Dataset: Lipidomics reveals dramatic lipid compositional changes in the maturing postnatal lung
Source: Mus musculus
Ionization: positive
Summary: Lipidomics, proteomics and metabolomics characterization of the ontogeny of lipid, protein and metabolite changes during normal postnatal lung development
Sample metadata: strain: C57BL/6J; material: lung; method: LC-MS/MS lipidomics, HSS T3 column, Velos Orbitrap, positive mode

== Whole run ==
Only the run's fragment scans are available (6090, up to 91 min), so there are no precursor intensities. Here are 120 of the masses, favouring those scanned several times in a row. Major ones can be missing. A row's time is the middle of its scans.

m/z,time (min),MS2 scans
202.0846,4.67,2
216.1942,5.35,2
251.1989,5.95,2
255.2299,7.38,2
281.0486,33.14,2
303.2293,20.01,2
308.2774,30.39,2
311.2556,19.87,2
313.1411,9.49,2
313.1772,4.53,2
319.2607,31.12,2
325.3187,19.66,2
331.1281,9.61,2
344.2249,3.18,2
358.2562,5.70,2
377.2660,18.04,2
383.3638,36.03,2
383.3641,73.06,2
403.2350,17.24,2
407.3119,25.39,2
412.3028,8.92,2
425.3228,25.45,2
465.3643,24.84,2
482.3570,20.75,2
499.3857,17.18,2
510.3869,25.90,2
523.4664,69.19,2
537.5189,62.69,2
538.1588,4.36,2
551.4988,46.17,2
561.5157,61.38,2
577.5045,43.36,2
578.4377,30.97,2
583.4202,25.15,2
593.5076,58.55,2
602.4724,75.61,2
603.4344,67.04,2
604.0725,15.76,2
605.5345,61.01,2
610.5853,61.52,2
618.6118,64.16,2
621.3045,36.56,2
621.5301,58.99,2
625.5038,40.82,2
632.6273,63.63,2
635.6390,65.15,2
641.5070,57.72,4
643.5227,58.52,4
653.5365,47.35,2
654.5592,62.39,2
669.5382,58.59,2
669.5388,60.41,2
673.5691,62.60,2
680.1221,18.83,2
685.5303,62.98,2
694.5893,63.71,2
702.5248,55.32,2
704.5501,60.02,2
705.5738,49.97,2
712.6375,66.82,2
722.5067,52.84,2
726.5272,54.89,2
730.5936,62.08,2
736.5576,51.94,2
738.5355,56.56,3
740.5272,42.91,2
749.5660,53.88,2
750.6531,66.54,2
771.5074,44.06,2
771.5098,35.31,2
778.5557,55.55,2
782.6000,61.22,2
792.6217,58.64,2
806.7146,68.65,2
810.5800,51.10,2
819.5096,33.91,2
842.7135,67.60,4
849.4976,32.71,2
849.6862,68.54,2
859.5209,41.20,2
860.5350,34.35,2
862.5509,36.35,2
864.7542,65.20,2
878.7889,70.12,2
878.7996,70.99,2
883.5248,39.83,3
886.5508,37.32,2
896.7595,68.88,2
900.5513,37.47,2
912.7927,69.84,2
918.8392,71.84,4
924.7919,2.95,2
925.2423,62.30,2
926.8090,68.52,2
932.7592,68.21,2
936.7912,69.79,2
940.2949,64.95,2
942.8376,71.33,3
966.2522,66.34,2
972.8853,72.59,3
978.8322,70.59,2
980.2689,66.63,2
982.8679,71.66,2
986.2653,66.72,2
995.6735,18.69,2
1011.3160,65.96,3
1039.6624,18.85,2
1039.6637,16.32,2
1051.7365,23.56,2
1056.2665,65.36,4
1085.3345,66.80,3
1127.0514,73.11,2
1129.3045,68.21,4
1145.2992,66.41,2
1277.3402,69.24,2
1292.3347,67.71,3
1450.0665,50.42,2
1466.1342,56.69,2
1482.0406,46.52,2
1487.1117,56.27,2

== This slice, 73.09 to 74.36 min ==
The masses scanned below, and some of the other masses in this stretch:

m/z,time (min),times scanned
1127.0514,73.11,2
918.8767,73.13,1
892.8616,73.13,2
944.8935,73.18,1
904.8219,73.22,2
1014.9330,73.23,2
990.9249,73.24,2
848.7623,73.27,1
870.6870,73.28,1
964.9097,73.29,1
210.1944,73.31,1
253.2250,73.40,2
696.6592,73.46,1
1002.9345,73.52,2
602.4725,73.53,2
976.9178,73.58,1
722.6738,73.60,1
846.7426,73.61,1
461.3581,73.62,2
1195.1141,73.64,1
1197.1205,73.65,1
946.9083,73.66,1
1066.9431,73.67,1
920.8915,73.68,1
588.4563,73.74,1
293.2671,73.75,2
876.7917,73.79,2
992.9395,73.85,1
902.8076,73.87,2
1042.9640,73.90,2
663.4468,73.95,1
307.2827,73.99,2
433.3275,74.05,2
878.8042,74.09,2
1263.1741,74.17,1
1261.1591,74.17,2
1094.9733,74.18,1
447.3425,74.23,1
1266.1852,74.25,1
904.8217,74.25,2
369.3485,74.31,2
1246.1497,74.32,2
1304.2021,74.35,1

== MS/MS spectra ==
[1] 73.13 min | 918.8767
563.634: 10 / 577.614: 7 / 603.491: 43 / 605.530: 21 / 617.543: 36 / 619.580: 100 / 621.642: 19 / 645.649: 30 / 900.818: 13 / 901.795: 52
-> Ion formula probably C59H116NO5+. Much of the strong signal is not assigned to this ion.

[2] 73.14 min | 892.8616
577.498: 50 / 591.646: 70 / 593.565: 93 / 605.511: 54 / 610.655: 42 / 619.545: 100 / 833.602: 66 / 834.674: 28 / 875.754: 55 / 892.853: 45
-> Ion formula probably C57H114NO5+. A better scan would help confirm this. Much of the strong signal is not assigned to this ion.

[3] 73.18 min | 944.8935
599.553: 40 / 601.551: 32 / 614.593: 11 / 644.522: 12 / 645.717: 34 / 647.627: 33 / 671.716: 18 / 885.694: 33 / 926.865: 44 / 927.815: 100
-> Ion formula probably C61H118NO5+.

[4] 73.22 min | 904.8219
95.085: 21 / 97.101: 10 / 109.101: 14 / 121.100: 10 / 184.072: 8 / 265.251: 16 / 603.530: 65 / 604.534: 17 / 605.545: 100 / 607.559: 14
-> Level 3: TG 54:2 | C57H106O6 | [M+NH4]+. Only the total of carbons and double bonds is known.
Assigned peaks:
- 605.545 C39H73O4+
- 603.530 C39H71O4+
- 265.251 C18H33O+
- 121.100 C9H13+
- 109.101 C8H13+
- 97.101 C7H13+
- 95.085 C7H11+

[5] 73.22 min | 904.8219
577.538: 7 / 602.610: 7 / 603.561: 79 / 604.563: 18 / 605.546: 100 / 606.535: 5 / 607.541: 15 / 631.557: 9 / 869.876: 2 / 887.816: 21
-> Composition C57H110NO6+; not identified further. A better scan would help confirm this.

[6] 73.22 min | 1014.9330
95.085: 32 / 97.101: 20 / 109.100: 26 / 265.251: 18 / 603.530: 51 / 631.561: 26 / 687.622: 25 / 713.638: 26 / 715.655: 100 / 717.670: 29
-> Lipid: TG 62:3 (C65H120O6, [M+NH4]+).
Assigned peaks:
- 717.670 C47H89O4+
- 715.655 C47H87O4+
- 713.638 C47H85O4+
- 687.622 C45H83O4+
- 631.561 C41H75O4+
- 603.530 C39H71O4+
- 265.251 C18H33O+
- 109.100 C8H13+
- 97.101 C7H13+
- 95.085 C7H11+

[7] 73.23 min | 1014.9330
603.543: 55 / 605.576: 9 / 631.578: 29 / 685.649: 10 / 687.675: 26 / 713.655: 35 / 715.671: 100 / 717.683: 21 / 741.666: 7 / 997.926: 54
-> Composition C65H124NO6+; not identified further. A better scan would help confirm this.

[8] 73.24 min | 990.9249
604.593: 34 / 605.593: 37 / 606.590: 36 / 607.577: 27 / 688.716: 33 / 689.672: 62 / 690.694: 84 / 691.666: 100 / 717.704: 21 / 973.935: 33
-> Composition C63H122NO6+; not identified further. The selected precursor is its M+2 isotope peak.

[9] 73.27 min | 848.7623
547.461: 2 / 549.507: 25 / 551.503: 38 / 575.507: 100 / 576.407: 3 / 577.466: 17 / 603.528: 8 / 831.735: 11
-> Composition C53H102NO6+; not identified further. Likely class: Glycerolipids.
Assigned peaks:
- 831.735 C53H99O6+ (loss of NH3)
- 603.528 C39H71O4+
- 577.466 C35H63NO5+•

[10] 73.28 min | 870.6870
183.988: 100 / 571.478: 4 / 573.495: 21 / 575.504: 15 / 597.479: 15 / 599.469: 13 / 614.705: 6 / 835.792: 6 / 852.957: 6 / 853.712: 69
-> Ion formula probably C50H97NO8P+.

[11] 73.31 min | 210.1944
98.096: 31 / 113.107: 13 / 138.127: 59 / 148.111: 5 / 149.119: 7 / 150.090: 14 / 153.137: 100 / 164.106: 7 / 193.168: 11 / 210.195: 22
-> Likely formula C12H23N3 ([M+H]+, ion C12H24N3+).
Assigned peaks:
- 210.195 C12H24N3+ (precursor)
- 193.168 C12H21N2+ (loss of NH3)
- 153.137 C9H17N2+ (loss of C3H7N)
- 138.127 C9H16N+ (loss of C3H8N2)
- 113.107 C6H13N2+ (loss of C6H11N)
- 98.096 C6H12N+ (loss of C6H12N2)

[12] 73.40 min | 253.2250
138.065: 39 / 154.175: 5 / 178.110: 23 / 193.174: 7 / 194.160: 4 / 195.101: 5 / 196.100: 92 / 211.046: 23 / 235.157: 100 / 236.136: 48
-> Composition C15H29N2O+; not identified further. A better scan would help confirm this. Much of the strong signal is not assigned to this ion.

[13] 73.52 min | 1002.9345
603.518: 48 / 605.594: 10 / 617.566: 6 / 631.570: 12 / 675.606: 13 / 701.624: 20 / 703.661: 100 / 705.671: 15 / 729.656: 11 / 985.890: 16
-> Composition C64H124NO6+; not identified further.

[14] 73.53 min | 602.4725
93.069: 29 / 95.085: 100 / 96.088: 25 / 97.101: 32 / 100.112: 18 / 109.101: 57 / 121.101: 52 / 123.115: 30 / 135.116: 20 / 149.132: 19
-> Ranked ion formulas (unconfirmed): C37H64NO5+, score 0.84. Under C37H64NO5+: assigned ions: 149.132 C11H17+, 135.116 C10H15+, 123.115 C9H15+, 121.101 C9H13+, 109.101 C8H13+, 97.101 C7H13+, 95.085 C7H11+, 93.069 C7H9+. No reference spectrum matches.

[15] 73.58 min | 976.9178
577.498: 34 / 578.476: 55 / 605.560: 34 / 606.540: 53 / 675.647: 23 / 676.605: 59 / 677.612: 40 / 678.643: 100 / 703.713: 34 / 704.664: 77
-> Ion formula probably C62H122NO6+.

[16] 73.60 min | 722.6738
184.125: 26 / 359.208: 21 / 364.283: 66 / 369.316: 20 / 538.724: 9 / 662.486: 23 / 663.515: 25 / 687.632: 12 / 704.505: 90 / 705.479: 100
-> Ion formula probably C49H88NO2+. A better scan would help confirm this. Much of the strong signal is not assigned to this ion.

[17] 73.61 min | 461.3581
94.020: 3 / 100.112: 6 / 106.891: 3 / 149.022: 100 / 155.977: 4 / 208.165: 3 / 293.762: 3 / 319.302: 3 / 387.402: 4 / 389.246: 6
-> Ion formula probably C29H49O4+. A better scan would help confirm this.
Ranked candidates for C29H48O4 [M+H]+:
- 1-O-decyl 2-O-undecyl benzene-1,2-dicarboxylate, CCCCCCCCCCCOC(=O)c1ccccc1C(=O)OCCCCCCCCCC 0.14
- 1-O-decyl 2-O-(9-methyldecyl) benzene-1,2-dicarboxylate, CCCCCCCCCCOC(=O)c1ccccc1C(=O)OCCCCCCCCC(C)C 0.06
- 2-O-(8-methylnonyl) 1-O-undecyl benzene-1,2-dicarboxylate, CCCCCCCCCCCOC(=O)c1ccccc1C(=O)OCCCCCCCC(C)C 0.04
- none of these 0.76
Assigned peaks:
- 149.022 C8H5O3+

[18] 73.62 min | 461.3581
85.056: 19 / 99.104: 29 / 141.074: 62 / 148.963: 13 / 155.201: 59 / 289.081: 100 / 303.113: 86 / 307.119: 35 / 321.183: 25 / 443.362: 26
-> Ion formula probably C29H49O4+. A better scan would help confirm this. Much of the strong signal is not assigned to this ion.

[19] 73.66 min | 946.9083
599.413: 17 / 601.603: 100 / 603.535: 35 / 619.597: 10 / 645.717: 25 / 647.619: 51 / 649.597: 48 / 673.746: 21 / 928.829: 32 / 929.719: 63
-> Ion formula probably C61H120NO5+.

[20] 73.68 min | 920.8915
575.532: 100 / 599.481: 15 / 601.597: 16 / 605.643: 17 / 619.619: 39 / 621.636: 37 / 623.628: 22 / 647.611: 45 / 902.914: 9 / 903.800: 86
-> Ion formula probably C59H118NO5+. A better scan would help confirm this. Much of the strong signal is not assigned to this ion.

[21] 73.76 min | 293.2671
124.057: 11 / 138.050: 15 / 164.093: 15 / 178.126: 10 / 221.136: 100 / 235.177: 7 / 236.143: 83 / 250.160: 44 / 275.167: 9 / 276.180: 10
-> Composition C17H33N4+; not identified further. A better scan would help confirm this. Much of the strong signal is not assigned to this ion.

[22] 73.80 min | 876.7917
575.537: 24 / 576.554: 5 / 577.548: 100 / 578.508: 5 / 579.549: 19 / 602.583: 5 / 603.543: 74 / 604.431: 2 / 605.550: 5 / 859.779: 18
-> Ion formula probably C55H106NO6+. A better scan would help confirm this.

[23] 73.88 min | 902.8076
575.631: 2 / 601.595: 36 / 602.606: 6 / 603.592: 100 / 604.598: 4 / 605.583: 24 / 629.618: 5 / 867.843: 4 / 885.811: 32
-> Ion formula probably C57H108NO6+.
Assigned peaks:
- 885.811 C57H107NO5+•
- 629.618 C43H81O2+
- 605.583 C40H77O3+

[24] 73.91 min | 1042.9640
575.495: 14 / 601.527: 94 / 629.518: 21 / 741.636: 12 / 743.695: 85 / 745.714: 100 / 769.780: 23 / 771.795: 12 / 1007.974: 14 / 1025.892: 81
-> Composition C67H128NO6+; not identified further.

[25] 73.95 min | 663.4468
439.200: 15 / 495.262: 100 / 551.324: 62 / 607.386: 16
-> [M+H]+ of C42H63O4P; probably Tris(2,4-di-tert-butylphenyl)phosphate, CC(C)(C)c1ccc(OP(=O)(Oc2ccc(C(C)(C)C)cc2C(C)(C)C)Oc2ccc(C(C)(C)C)cc2C(C)(C)C)c(C(C)(C)C)c1 or a near isomer. Likely class: Organic phosphoric acids and derivatives.
Ranked candidates for C42H63O4P [M+H]+:
- Tris(2,4-di-tert-butylphenyl)phosphate, CC(C)(C)c1ccc(OP(=O)(Oc2ccc(C(C)(C)C)cc2C(C)(C)C)Oc2ccc(C(C)(C)C)cc2C(C)(C)C)c(C(C)(C)C)c1 0.40
- tris(3,5-ditert-butylphenyl) phosphate, CC(C)(C)c1cc(OP(=O)(Oc2cc(C(C)(C)C)cc(C(C)(C)C)c2)Oc2cc(C(C)(C)C)cc(C(C)(C)C)c2)cc(C(C)(C)C)c1 0.04
- none of these 0.56
Assigned peaks:
- 607.386 C38H56O4P+ (loss of C4H8)
- 551.324 C34H48O4P+ (loss of C8H16)
- 495.262 C30H40O4P+ (loss of C12H24)
- 439.200 C26H32O4P+

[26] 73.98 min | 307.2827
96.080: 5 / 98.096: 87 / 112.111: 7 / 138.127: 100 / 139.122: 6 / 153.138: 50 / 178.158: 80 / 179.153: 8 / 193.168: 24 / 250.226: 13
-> Likely formula C18H34N4 ([M+H]+, ion C18H35N4+).
Ranked candidates for C18H34N4 [M+H]+:
- CC1(C)CC(=NN=C2CC(C)(C)NC(C)(C)C2)CC(C)(C)N1 0.22
- CCC1CC(=NN=C2CC(C)(C)NC(C)(C)C2)CC(C)(C)N1 0.09
- none of these 0.69
Assigned peaks:
- 250.226 C15H28N3+ (loss of C3H7N)
- 193.168 C12H21N2+ (loss of C6H14N2)
- 179.153 C11H19N2+ (loss of C7H16N2)
- 178.158 C12H20N+ (loss of C6H15N3)
- 153.138 C9H17N2+ (loss of C9H18N2)
- 139.122 C8H15N2+ (loss of C10H20N2)
- 138.127 C9H16N+ (loss of C9H19N3)
- 112.111 C7H14N+ (loss of C11H21N3)
- 98.096 C6H12N+
- 96.080 C6H10N+

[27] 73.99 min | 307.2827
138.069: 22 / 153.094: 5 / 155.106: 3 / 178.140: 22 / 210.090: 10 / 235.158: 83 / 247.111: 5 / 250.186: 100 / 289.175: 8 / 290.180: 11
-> Composition C18H35N4+; not identified further. A better scan would help confirm this. Much of the strong signal is not assigned to this ion.

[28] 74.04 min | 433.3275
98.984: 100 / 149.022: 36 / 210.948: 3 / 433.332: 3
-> Ion formula probably C27H45O4+. Much of the strong signal is not assigned to this ion.

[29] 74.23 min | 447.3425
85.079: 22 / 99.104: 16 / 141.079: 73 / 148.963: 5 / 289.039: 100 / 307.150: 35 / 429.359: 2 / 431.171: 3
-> Ion formula probably C28H47O4+. A better scan would help confirm this. Much of the strong signal is not assigned to this ion.

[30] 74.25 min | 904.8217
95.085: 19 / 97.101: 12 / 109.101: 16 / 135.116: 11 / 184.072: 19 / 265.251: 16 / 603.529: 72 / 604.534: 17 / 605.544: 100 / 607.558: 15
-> Lipid: TG 54:2 (C57H106O6, [M+NH4]+). Only the total of carbons and double bonds is known.
Assigned peaks:
- 605.544 C39H73O4+
- 603.529 C39H71O4+
- 265.251 C18H33O+
- 135.116 C10H15+
- 109.101 C8H13+
- 97.101 C7H13+
- 95.085 C7H11+

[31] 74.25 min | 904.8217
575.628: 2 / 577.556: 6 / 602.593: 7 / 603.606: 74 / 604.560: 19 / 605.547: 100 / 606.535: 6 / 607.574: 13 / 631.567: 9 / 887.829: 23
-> Likely formula C57H106O6 ([M+NH4]+, ion C57H110NO6+).

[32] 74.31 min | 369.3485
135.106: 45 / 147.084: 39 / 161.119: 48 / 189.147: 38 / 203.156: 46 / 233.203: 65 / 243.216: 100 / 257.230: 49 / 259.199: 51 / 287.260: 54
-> Composition C27H45+; not identified further. A better scan would help confirm this. Much of the strong signal is not assigned to this ion.

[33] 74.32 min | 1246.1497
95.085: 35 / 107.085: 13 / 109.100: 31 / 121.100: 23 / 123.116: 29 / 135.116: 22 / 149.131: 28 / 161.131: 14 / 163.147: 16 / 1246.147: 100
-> Likely formula C90H148O ([M+H]+, ion C90H149O+).
Ranked candidates for C90H148O [M+H]+:
- Dolichol-18, CC(C)=CCCC(C)=CCCC(C)=CCCC(C)=CCCC(C)=CCCC(C)=CCCC(C)=CCCC(C)=CCCC(C)=CCCC(C)=CCCC(C)=CCCC(C)=CCCC(C)=CCCC(C)=CCCC(C)=CCCC(C)=CCCC(C)=CCCC(C)CCO 0.47
- none of these 0.53
Assigned peaks:
- 1246.147 C90H149O+ (precursor)
- 163.147 C12H19+
- 161.131 C12H17+
- 149.131 C11H17+
- 135.116 C10H15+
- 123.116 C9H15+
- 121.100 C9H13+
- 109.100 C8H13+
- 107.085 C8H11+
- 95.085 C7H11+

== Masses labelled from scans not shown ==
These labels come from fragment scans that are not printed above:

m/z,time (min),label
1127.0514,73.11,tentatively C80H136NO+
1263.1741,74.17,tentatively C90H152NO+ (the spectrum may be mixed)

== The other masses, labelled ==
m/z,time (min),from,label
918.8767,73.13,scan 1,tentatively C59H116NO5+ (the spectrum may be mixed)
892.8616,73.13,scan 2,tentatively C57H114NO5+ (the spectrum may be mixed)
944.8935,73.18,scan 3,tentatively C61H118NO5+
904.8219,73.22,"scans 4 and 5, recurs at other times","TG 54:2, C57H106O6 [M+NH4]+ (perhaps background, or a peak's tail)"
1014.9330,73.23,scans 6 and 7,"TG 62:3, C65H120O6 [M+NH4]+"
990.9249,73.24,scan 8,perhaps an isotope peak of C63H122NO6+
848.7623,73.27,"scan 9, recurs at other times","C53H102NO6+ (perhaps background, or a peak's tail)"
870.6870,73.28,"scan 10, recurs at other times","tentatively C50H97NO8P+ (perhaps background, or a peak's tail)"
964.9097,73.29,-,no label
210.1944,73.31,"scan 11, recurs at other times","probably C12H23N3 [M+H]+ (perhaps background, or a peak's tail)"
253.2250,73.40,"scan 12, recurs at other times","probably C15H29N2O+ (the spectrum may be mixed) (perhaps background, or a peak's tail)"
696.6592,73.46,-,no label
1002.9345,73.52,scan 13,probably C64H124NO6+
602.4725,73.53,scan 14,no label
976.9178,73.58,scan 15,tentatively C62H122NO6+
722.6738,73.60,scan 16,tentatively C49H88NO2+ (the spectrum may be mixed)
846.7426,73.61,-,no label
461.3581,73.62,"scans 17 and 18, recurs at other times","tentatively C29H49O4+ (perhaps background, or a peak's tail)"
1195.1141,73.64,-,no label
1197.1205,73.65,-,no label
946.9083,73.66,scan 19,tentatively C61H120NO5+
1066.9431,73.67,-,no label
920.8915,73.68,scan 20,tentatively C59H118NO5+ (the spectrum may be mixed)
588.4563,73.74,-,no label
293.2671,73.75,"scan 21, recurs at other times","probably C17H33N4+ (the spectrum may be mixed) (perhaps background, or a peak's tail)"
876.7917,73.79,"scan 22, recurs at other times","tentatively C55H106NO6+ (perhaps background, or a peak's tail)"
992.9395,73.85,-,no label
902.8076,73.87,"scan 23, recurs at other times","tentatively C57H108NO6+ (perhaps background, or a peak's tail)"
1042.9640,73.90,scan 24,probably C67H128NO6+
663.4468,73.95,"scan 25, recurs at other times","likely Tris(2,4-di-tert-butylphenyl)phosphate or an isomer, C42H63O4P [M+H]+, usually a lab contaminant (perhaps background, or a peak's tail)"
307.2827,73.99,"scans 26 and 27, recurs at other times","probably C18H34N4 [M+H]+ (perhaps background, or a peak's tail)"
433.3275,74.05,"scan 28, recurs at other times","tentatively C27H45O4+ (the spectrum may be mixed) (perhaps background, or a peak's tail)"
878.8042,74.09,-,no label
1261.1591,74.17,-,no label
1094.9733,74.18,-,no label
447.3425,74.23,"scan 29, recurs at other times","tentatively C28H47O4+ (the spectrum may be mixed) (perhaps background, or a peak's tail)"
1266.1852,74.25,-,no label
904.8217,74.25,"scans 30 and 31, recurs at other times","TG 54:2, C57H106O6 [M+NH4]+ (perhaps background, or a peak's tail)"
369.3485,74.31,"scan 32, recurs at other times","probably C27H45+ (the spectrum may be mixed) (perhaps background, or a peak's tail)"
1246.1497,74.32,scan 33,probably C90H148O [M+H]+
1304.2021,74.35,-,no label